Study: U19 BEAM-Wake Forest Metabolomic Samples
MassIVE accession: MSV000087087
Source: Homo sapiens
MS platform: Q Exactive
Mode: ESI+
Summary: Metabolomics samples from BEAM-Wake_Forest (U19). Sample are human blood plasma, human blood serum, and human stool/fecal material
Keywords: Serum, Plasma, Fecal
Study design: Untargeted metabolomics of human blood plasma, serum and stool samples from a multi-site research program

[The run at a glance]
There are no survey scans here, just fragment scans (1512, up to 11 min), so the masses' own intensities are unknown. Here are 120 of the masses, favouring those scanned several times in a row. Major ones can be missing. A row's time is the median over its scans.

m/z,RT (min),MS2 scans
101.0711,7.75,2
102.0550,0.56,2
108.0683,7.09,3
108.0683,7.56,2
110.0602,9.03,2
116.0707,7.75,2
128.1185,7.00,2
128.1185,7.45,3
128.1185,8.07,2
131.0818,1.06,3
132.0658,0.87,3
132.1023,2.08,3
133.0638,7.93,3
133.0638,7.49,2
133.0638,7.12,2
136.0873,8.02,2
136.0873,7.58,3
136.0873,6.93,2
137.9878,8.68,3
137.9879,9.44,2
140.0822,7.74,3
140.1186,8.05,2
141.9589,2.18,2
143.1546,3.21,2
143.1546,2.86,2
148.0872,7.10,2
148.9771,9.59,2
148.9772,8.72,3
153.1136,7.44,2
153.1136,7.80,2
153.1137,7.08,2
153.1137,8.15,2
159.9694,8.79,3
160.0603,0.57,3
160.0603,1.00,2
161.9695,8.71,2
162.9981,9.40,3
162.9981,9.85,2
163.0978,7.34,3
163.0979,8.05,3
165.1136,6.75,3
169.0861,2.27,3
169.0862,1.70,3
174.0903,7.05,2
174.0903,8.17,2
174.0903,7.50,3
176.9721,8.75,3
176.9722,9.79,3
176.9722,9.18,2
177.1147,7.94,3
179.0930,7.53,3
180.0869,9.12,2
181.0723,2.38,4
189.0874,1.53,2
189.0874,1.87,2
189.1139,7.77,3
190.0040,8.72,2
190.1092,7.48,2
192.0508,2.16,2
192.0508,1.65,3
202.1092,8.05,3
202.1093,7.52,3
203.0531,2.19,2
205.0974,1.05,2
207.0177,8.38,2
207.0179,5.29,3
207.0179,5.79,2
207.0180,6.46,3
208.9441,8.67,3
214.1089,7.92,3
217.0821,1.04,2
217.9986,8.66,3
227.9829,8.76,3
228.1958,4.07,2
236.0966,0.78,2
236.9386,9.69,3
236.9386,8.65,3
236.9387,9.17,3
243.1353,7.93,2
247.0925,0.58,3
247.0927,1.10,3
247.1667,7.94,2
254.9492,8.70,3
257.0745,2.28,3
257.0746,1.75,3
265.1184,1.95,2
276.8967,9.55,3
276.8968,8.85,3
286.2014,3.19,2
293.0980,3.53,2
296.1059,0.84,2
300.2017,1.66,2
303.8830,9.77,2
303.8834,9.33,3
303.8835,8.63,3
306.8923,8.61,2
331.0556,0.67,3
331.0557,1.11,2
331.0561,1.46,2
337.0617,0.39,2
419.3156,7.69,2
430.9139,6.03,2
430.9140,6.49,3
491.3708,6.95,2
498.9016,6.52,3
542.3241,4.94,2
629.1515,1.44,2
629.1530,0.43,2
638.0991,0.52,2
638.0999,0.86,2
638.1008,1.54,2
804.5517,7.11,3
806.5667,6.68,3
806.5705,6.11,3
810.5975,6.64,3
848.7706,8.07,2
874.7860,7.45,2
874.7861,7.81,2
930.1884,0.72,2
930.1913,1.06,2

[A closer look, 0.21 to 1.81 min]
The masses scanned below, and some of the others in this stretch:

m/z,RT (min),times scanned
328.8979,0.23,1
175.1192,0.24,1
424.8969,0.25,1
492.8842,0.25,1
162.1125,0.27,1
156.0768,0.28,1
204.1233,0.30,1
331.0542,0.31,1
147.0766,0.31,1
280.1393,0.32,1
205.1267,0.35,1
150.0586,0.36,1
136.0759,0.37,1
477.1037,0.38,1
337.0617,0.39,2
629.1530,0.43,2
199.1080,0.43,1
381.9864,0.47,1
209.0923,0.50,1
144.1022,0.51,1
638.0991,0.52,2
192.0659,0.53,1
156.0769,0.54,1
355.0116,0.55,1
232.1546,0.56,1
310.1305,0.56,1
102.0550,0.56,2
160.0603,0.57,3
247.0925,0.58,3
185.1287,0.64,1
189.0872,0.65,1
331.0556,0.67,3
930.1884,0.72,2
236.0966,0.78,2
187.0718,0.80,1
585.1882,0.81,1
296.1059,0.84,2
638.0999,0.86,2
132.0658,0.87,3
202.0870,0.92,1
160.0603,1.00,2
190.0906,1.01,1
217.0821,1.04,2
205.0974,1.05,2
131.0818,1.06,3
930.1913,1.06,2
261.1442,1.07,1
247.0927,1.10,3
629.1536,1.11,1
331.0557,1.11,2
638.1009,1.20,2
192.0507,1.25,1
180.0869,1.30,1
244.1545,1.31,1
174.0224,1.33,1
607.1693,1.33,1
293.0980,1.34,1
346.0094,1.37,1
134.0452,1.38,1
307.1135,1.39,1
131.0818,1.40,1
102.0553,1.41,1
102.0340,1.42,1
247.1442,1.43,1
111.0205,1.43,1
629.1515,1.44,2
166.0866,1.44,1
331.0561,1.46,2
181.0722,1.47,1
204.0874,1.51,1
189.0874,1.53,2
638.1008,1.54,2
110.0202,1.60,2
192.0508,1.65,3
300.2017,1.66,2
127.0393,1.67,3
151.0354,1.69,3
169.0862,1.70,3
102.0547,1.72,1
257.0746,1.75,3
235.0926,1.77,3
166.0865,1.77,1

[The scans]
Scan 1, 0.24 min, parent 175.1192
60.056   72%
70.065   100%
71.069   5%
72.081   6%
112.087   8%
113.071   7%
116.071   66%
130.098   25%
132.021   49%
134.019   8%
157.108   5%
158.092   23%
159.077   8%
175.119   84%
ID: Tentative: Arginine (C6H14N4O2, [M+H]+), N=C(N)NCCCC(N)C(=O)O, or a close isomer. Class: Organic acids and derivatives / Carboxylic acids and derivatives.
Peak assignments:
  70.065: C4H8N+
  72.081: C4H10N+
  112.087: C5H10N3+ loss of CH5NO2
  113.071: C5H9N2O+ loss of CH6N2O
  116.071: C5H10NO2+ loss of CH5N3
  130.098: C5H12N3O+ loss of CH3NO
  157.108: C6H13N4O+ loss of H2O
  158.092: C6H12N3O2+ loss of NH3
  175.119: precursor

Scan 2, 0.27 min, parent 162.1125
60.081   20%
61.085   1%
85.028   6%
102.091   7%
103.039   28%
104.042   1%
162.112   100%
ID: Composition C7H16NO3+; not identified further.
Peak assignments:
  60.081: C3H10N+
  85.028: C4H5O2+
  102.091: C5H12NO+ loss of C2H4O2
  103.039: C4H7O3+ loss of C3H9N
  162.112: precursor

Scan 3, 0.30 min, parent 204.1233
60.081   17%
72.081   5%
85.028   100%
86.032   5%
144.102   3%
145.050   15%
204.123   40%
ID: Acetylcarnitine, C9H18NO4, [M]+, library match (level 2). SMILES CC(=O)OC(CC(=O)O)C[N+](C)(C)C Shorthand CAR 2:0. Belongs to Fatty Acyls.
Peak assignments:
  60.081: C3H10N+ protonated trimethylamine
  85.028: C4H5O2+ acylcarnitine marker
  144.102: C7H14NO2+ loss of C2H4O2
  145.050: C6H9O4+ from *CC(CC(=O)O)OC(C)=O
  204.123: precursor

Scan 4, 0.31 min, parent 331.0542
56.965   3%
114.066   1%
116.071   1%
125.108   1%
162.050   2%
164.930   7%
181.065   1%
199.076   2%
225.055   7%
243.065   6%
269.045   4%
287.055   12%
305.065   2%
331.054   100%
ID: Tentative composition C10H16KN2O8+. This ion alone may not settle the call.

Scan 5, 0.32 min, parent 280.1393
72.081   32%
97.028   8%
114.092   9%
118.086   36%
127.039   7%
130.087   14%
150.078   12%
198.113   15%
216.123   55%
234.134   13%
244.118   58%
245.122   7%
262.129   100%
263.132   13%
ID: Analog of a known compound (CC(C)(C)C(N)C(=O)OCC(=O)C(O)C(O)C(O)CO); mass difference -14.0157, -CH2. 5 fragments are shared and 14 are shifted. Ion C11H22NO7+, neutral C11H21NO7. Treat the relationship as a lead only.
Peak assignments:
  72.081: C4H10N+
  97.028: C5H5O2+
  114.092: C6H12NO+
  118.086: C5H12NO2+
  130.087: C6H12NO2+
  198.113: C10H16NO3+
  216.123: C10H18NO4+ loss of CH2O2 + H2O
  234.134: C10H20NO5+ loss of CH2O2
  244.118: C11H18NO5+ loss of 2 H2O
  262.129: C11H20NO6+ loss of H2O

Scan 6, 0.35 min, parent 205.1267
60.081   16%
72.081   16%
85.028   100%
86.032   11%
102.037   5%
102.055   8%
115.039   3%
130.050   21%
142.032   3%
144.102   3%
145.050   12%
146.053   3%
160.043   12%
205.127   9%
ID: Composition C9H18NO4+; not identified further. The selected precursor is its M+1 isotope peak.

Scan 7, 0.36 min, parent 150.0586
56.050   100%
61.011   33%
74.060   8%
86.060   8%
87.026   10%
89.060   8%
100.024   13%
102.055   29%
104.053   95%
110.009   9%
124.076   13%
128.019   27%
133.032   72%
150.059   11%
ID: C5H11NO2S, [M+H]+: Methionine or an isomer (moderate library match). NC(CCSC)C(=O)O. (Organic acids and derivatives / Carboxylic acids and derivatives).
Peak assignments:
  56.050: C3H6N+ loss of C2H6O2S
  61.011: C2H5S+ loss of C3H7NO2
  74.060: C3H8NO+ loss of C2H4OS
  87.026: C4H7S+ loss of CH5NO2
  102.055: C4H8NO2+ loss of CH4S
  104.053: C4H10NS+ loss of CH2O2
  133.032: C5H9O2S+ loss of NH3
  150.059: precursor

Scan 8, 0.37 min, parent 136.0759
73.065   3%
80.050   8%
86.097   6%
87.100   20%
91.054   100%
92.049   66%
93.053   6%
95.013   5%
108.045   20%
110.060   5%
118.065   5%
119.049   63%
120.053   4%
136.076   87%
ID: Composition C8H10NO+; not identified further. Possibly formed in the source.
Peak assignments:
  80.050: C5H6N+ loss of C3H4O
  91.054: C7H7+ loss of CH3NO
  92.049: C6H6N+ loss of C2H4O
  108.045: C6H6NO+ loss of C2H4
  110.060: C6H8NO+ loss of C2H2
  118.065: C8H8N+ loss of H2O
  119.049: C8H7O+ loss of NH3
  136.076: precursor

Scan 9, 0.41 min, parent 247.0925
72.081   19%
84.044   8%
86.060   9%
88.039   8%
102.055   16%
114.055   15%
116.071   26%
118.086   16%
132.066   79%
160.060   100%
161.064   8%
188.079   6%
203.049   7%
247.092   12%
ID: Composition C9H15N2O6+; not identified further. Likely class: Carboxylic acids and derivatives.
Chance of each structure:
  O=C(O)CN(CO)CCN(CC(=O)O)CC(=O)O as [M+H-H2O]+ 0.17
  C=[N+](CCN(CC(=O)O)CC(=O)O)CC(=O)O as [M]+ 0.06
  none of these 0.77
Peak assignments:
  72.081: C4H10N+
  84.044: C4H6NO+
  86.060: C4H8NO+
  88.039: C3H6NO2+
  102.055: C4H8NO2+
  114.055: C5H8NO2+
  116.071: C5H10NO2+
  118.086: C5H12NO2+
  132.066: C5H10NO3+
  160.060: C6H10NO4+ loss of C3H5NO2
  247.092: precursor

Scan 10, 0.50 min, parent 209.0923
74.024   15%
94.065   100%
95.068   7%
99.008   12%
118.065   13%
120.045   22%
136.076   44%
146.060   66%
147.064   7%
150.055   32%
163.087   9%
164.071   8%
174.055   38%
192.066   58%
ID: Level 2: Kynurenine | C10H12N2O3 | [M+H]+ | Nc1ccccc1C(=O)CC(N)C(=O)O. Class: Organic oxygen compounds > Organooxygen compounds.
Peak assignments:
  74.024: C2H4NO2+
  94.065: C6H8N+ from *c1ccccc1N
  99.008: C4H3O3+
  118.065: C8H8N+ loss of C2H5NO3
  120.045: C7H6NO+ from *C(=O)c1ccccc1N
  136.076: C8H10NO+ from *CC(=O)c1ccccc1N
  146.060: C9H8NO+ loss of CH5NO2
  150.055: C8H8NO2+ loss of C2H5NO
  163.087: C9H11N2O+ loss of CH2O2
  164.071: C9H10NO2+ loss of CH3NO
  174.055: C10H8NO2+ loss of H2O + NH3
  192.066: C10H10NO3+ loss of NH3

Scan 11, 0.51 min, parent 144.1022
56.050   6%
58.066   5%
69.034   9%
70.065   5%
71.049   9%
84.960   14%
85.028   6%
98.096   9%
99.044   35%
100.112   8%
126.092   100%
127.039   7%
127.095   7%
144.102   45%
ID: Composition C7H14NO2+; not identified further.
Peak assignments:
  56.050: C3H6N+ loss of C4H8O2
  58.066: C3H8N+ loss of C4H6O2
  69.034: C4H5O+ loss of C3H9NO
  70.065: C4H8N+ loss of C3H6O2
  71.049: C4H7O+ loss of C3H7NO
  85.028: C4H5O2+ loss of C3H9N
  98.096: C6H12N+ loss of CH2O2
  99.044: C5H7O2+ loss of C2H7N
  100.112: C6H14N+ loss of CO2
  126.092: C7H12NO+ loss of H2O
  144.102: precursor

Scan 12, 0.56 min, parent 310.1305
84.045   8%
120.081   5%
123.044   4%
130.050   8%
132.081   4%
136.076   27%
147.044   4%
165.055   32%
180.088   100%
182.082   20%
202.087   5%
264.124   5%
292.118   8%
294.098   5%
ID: Fragments with one fitting formula: 136.076 C8H10NO+, 130.050 C5H8NO3+, 120.081 C8H10N+, 84.045 C4H6NO+.

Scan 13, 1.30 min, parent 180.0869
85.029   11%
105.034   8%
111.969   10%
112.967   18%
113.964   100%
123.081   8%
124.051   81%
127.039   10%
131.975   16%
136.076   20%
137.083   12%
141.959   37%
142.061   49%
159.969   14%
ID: Composition C6H14NO5+; not identified further. A better scan would help confirm this. Much of the strong signal is not assigned to this ion.

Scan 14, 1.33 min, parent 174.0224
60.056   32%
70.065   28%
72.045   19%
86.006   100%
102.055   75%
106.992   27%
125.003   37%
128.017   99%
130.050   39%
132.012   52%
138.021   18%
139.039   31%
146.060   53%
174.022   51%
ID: Composition C6H8NO3S+; not identified further. A better scan would help confirm this.
Chance of each structure for C6H7NO3S [M+H]+:
  CC(=O)C1=NC(C(=O)O)CS1 (in silico) 0.14
  7-oxo-4-thia-1-azabicyclo[3.2.0]heptane-2-carboxylic acid, O=C(O)C1CSC2CC(=O)N21 0.10
  7-oxo-4-thia-1-azabicyclo[3.2.0]heptane-3-carboxylic acid, O=C(O)C1CN2C(=O)CC2S1 0.04
  none of these 0.72
Peak assignments:
  70.065: C4H8N+
  72.045: C3H6NO+
  86.006: C3H4NS+ loss of C3H4O3
  102.055: C4H8NO2+ loss of C2OS
  128.017: C5H6NOS+ loss of CH2O2
  130.050: C5H8NO3+ loss of CS
  132.012: C4H6NO2S+ loss of C2H2O
  174.022: precursor

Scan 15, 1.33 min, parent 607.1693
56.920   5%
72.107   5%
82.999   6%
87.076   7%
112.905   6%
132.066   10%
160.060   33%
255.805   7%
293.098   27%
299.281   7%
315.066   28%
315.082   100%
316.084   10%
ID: Fragments with one fitting formula: 132.066 C5H10NO3+. Candidate ion formulas, none certain: C32H28N2NaO9+, score 0.38.

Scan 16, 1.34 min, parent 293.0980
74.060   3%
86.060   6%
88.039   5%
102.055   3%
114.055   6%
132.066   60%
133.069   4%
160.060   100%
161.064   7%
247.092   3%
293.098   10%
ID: [M+H]+ of EDTA (C10H16N2O8); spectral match. O=C(O)CN(CCN(CC(=O)O)CC(=O)O)CC(=O)O. Class: Organic acids and derivatives > Carboxylic acids and derivatives.
Peak assignments:
  74.060: C3H8NO+
  86.060: C4H8NO+
  88.039: C3H6NO2+
  102.055: C4H8NO2+
  114.055: C5H8NO2+
  132.066: C5H10NO3+
  160.060: C6H10NO4+ from *CCN(CC(=O)O)CC(=O)O
  247.092: C9H15N2O6+ loss of CH2O2
  293.098: precursor

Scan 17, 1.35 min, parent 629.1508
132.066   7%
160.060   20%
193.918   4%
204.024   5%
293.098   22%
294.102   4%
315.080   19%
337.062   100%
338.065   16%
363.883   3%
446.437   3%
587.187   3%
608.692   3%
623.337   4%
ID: Fragments with one fitting formula: 160.060 C6H10NO4+, 132.066 C5H10NO3+.

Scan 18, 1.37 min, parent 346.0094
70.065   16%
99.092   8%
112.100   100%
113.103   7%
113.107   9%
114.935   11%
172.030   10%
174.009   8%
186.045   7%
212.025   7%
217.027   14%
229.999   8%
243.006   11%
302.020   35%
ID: Losses from the precursor: CO2 to 302.020. Fragments with one fitting formula: 113.107 C6H13N2+, 99.092 C5H11N2+, 70.065 C4H8N+.

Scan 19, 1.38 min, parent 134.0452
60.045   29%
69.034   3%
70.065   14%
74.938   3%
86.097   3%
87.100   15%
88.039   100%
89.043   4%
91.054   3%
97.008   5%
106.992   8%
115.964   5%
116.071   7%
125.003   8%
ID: [M+H]+ of C4H7NO4, probably Iminodiacetic acid, O=C(O)CNCC(=O)O. Likely class: Carboxylic acids and derivatives.
Chance of each structure for C4H7NO4 [M+H]+:
  Iminodiacetic acid, O=C(O)CNCC(=O)O 0.80
  none of these 0.20
Peak assignments:
  60.045: C2H6NO+ loss of C2H2O3
  88.039: C3H6NO2+ loss of CH2O2

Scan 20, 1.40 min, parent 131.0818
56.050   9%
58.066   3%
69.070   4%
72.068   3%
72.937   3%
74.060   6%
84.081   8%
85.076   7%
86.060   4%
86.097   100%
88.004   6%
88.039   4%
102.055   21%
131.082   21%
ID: Likely formula C5H10N2O2 ([M+H]+, ion C5H11N2O2+). Much of the strong signal is not assigned to this ion.

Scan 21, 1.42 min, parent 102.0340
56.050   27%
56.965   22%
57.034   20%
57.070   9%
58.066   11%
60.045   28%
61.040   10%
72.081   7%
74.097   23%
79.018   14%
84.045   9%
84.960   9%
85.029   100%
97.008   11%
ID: Unassigned.

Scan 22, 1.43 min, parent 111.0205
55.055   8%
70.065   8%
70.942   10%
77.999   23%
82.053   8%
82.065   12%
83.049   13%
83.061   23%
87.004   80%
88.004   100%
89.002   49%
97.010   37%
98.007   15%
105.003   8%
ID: Not annotated.

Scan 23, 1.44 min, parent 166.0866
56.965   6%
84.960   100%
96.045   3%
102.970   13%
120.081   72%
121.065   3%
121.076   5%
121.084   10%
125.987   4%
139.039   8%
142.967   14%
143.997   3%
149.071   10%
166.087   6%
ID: Composition C9H12NO2+; not identified further. Much of the strong signal is not assigned to this ion.

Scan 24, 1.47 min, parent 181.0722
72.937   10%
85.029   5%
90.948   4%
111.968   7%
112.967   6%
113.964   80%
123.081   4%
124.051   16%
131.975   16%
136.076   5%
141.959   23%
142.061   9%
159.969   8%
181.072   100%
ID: Composition C7H9N4O2+; not identified further. Much of the strong signal is not assigned to this ion.

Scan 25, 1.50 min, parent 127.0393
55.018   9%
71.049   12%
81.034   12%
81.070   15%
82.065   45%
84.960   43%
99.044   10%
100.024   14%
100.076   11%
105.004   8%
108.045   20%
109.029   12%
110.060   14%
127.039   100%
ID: Tentative composition C6H7O3+. A better scan would help confirm this.

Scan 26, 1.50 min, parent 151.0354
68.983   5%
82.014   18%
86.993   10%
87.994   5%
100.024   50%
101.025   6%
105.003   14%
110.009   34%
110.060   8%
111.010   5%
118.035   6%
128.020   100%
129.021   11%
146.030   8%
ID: Probably not a sample metabolite as such: magnesium adduct ion, MgC5H7N2O2+.

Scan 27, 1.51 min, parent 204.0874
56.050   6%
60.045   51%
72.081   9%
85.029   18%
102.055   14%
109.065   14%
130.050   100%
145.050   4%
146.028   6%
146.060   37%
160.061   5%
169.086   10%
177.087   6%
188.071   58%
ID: Tentative composition C8H14NO5+. A better scan would help confirm this.
Peak assignments:
  56.050: C3H6N+
  60.045: C2H6NO+
  72.081: C4H10N+
  85.029: C4H5O2+
  102.055: C4H8NO2+
  109.065: C7H9O+ loss of CH5NO4
  130.050: C5H8NO3+ loss of C3H6O2
  145.050: C6H9O4+ loss of C2H5NO
  160.061: C6H10NO4+ loss of C2H4O

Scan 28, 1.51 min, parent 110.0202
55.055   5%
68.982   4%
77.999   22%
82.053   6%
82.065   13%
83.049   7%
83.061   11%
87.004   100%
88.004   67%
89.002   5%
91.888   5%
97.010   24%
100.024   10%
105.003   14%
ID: Reads as inorganic or metal-containing ion.

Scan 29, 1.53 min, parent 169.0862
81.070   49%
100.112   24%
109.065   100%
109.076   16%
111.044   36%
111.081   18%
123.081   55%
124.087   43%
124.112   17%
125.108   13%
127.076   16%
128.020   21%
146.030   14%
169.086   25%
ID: Losses from the precursor: C2H2O to 127.076, CH2O2 to 123.081, C2H4O2 to 109.065. Fragments with one fitting formula: 127.076 C7H11O2+, 124.087 C6H10N3+, 123.081 C8H11O+, 111.081 C7H11O+, 111.044 C6H7O2+, 109.076 C6H9N2+, 109.065 C7H9O+, 81.070 C6H9+.

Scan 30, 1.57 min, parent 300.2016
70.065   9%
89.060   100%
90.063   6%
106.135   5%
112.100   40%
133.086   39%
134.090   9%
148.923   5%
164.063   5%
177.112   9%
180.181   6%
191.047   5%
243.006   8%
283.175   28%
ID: Tentatively Hexaethylene glycol, OCCOCCOCCOCCOCCOCCO or a related isomer (C12H26O7, [M+NH4]+). A better scan would help confirm this.
Chance of each structure for C12H26O7 [M+NH4]+:
  Hexaethylene glycol, OCCOCCOCCOCCOCCOCCO 0.27
  none of these 0.73
Peak assignments:
  89.060: C4H9O2+
  133.086: C6H13O3+
  283.175: C12H27O7+ loss of NH3

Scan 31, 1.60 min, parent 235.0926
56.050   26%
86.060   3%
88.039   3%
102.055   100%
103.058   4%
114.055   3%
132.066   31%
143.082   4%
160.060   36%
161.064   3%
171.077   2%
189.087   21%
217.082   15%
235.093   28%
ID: [M+H]+ of C8H14N2O6, probably Ethylenediaminetriacetic acid, O=C(O)CNCCN(CC(=O)O)CC(=O)O. Likely class: Carboxylic acids and derivatives.
Chance of each structure for C8H14N2O6 [M+H]+:
  Ethylenediaminetriacetic acid, O=C(O)CNCCN(CC(=O)O)CC(=O)O 0.71
  none of these 0.29
Peak assignments:
  56.050: C3H6N+
  102.055: C4H8NO2+ from *CCNCC(=O)O
  132.066: C5H10NO3+
  160.060: C6H10NO4+ from *CCN(CC(=O)O)CC(=O)O
  189.087: C7H13N2O4+ loss of CH2O2
  217.082: C8H13N2O5+ loss of H2O
  235.093: precursor

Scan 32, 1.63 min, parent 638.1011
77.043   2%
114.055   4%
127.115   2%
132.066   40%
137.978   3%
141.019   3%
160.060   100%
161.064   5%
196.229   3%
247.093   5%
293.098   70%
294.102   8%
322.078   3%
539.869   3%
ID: Fragments with one fitting formula: 160.060 C6H10NO4+, 132.066 C5H10NO3+.

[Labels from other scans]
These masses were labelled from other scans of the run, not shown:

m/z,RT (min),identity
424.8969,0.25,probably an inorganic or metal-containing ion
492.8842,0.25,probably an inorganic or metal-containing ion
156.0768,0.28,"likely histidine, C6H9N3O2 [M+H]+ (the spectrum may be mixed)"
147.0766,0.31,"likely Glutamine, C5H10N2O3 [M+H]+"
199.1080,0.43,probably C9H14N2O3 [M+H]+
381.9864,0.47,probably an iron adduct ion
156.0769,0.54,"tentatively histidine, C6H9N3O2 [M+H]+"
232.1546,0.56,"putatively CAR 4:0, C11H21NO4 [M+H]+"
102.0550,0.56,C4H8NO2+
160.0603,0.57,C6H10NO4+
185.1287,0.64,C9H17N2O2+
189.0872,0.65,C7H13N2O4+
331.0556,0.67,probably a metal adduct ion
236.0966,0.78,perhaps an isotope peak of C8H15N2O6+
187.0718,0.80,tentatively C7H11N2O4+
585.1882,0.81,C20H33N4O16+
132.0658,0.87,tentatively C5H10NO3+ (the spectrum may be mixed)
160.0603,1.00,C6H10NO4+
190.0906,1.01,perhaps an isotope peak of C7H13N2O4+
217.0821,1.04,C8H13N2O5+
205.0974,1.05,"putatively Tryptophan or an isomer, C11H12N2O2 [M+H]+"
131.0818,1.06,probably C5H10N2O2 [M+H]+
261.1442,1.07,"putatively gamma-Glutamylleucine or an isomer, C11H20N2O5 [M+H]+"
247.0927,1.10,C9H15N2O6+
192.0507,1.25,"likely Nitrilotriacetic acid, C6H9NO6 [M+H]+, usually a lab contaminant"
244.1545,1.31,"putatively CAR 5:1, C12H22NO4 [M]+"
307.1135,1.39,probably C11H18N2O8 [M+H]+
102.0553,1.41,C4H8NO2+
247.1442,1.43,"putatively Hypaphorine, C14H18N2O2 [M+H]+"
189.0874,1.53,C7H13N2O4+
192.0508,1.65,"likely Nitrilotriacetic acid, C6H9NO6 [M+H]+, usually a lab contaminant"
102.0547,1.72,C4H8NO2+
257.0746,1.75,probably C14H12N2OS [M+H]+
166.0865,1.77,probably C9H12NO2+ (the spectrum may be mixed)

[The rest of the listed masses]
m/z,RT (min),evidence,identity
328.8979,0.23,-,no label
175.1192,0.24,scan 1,"tentatively Arginine or an isomer, C6H14N4O2 [M+H]+"
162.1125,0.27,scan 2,C7H16NO3+
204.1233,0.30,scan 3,"putatively Acetylcarnitine, C9H18NO4 [M]+"
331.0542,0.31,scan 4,tentatively C10H16KN2O8+
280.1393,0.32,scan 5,C11H22NO7+
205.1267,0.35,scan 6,perhaps an isotope peak of C9H18NO4+
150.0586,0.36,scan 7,"tentatively Methionine or an isomer, C5H11NO2S [M+H]+"
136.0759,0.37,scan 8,C8H10NO+
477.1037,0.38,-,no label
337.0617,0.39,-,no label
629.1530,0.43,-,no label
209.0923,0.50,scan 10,"putatively Kynurenine, C10H12N2O3 [M+H]+"
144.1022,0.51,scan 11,C7H14NO2+
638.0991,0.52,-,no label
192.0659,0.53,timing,probably [M+H-NH3]+ of the molecule that gives 209.0923 (putatively Kynurenine)
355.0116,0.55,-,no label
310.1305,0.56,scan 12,no label
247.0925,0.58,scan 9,C9H15N2O6+
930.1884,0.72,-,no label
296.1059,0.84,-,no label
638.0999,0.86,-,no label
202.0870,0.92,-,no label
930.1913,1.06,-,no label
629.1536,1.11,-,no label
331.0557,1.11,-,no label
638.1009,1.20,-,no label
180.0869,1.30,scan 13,probably C6H14NO5+ (the spectrum may be mixed)
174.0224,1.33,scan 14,probably C6H8NO3S+
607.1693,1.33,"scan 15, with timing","probably [2M+Na]+ of the molecule that gives 293.0980 (putatively EDTA), usually a lab contaminant"
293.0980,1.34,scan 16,"putatively EDTA, C10H16N2O8 [M+H]+, usually a lab contaminant"
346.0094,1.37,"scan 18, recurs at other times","no label (perhaps background, or a peak's tail)"
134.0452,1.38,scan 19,"likely Iminodiacetic acid, C4H7NO4 [M+H]+"
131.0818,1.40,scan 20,probably C5H10N2O2 [M+H]+ (the spectrum may be mixed)
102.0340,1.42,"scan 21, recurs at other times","no label (perhaps background, or a peak's tail)"
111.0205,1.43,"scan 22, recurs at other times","no label (perhaps background, or a peak's tail)"
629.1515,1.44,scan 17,no label
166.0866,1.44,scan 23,probably C9H12NO2+ (the spectrum may be mixed)
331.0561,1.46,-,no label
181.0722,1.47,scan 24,probably C7H9N4O2+ (the spectrum may be mixed)
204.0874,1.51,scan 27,tentatively C8H14NO5+
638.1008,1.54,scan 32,no label
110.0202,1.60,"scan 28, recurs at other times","probably an inorganic or metal-containing ion (perhaps background, or a peak's tail)"
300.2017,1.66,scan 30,"tentatively Hexaethylene glycol or an isomer, C12H26O7 [M+NH4]+, usually a lab contaminant"
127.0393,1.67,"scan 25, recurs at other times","tentatively C6H7O3+ (perhaps background, or a peak's tail)"
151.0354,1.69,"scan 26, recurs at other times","probably a magnesium adduct ion (perhaps background, or a peak's tail)"
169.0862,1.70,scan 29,no label
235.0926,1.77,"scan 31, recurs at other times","likely Ethylenediaminetriacetic acid, C8H14N2O6 [M+H]+ (perhaps background, or a peak's tail)"

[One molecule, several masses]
- At 0.50 min, 2 masses probably come from one molecule, putatively Kynurenine (C10H12N2O3): 209.0923 [M+H]+ and 192.0659 [M+H-NH3]+.
- At 1.34 min, 2 masses probably come from one molecule, putatively EDTA (C10H16N2O8), usually a lab contaminant: 293.0980 [M+H]+ and 607.1693 [2M+Na]+.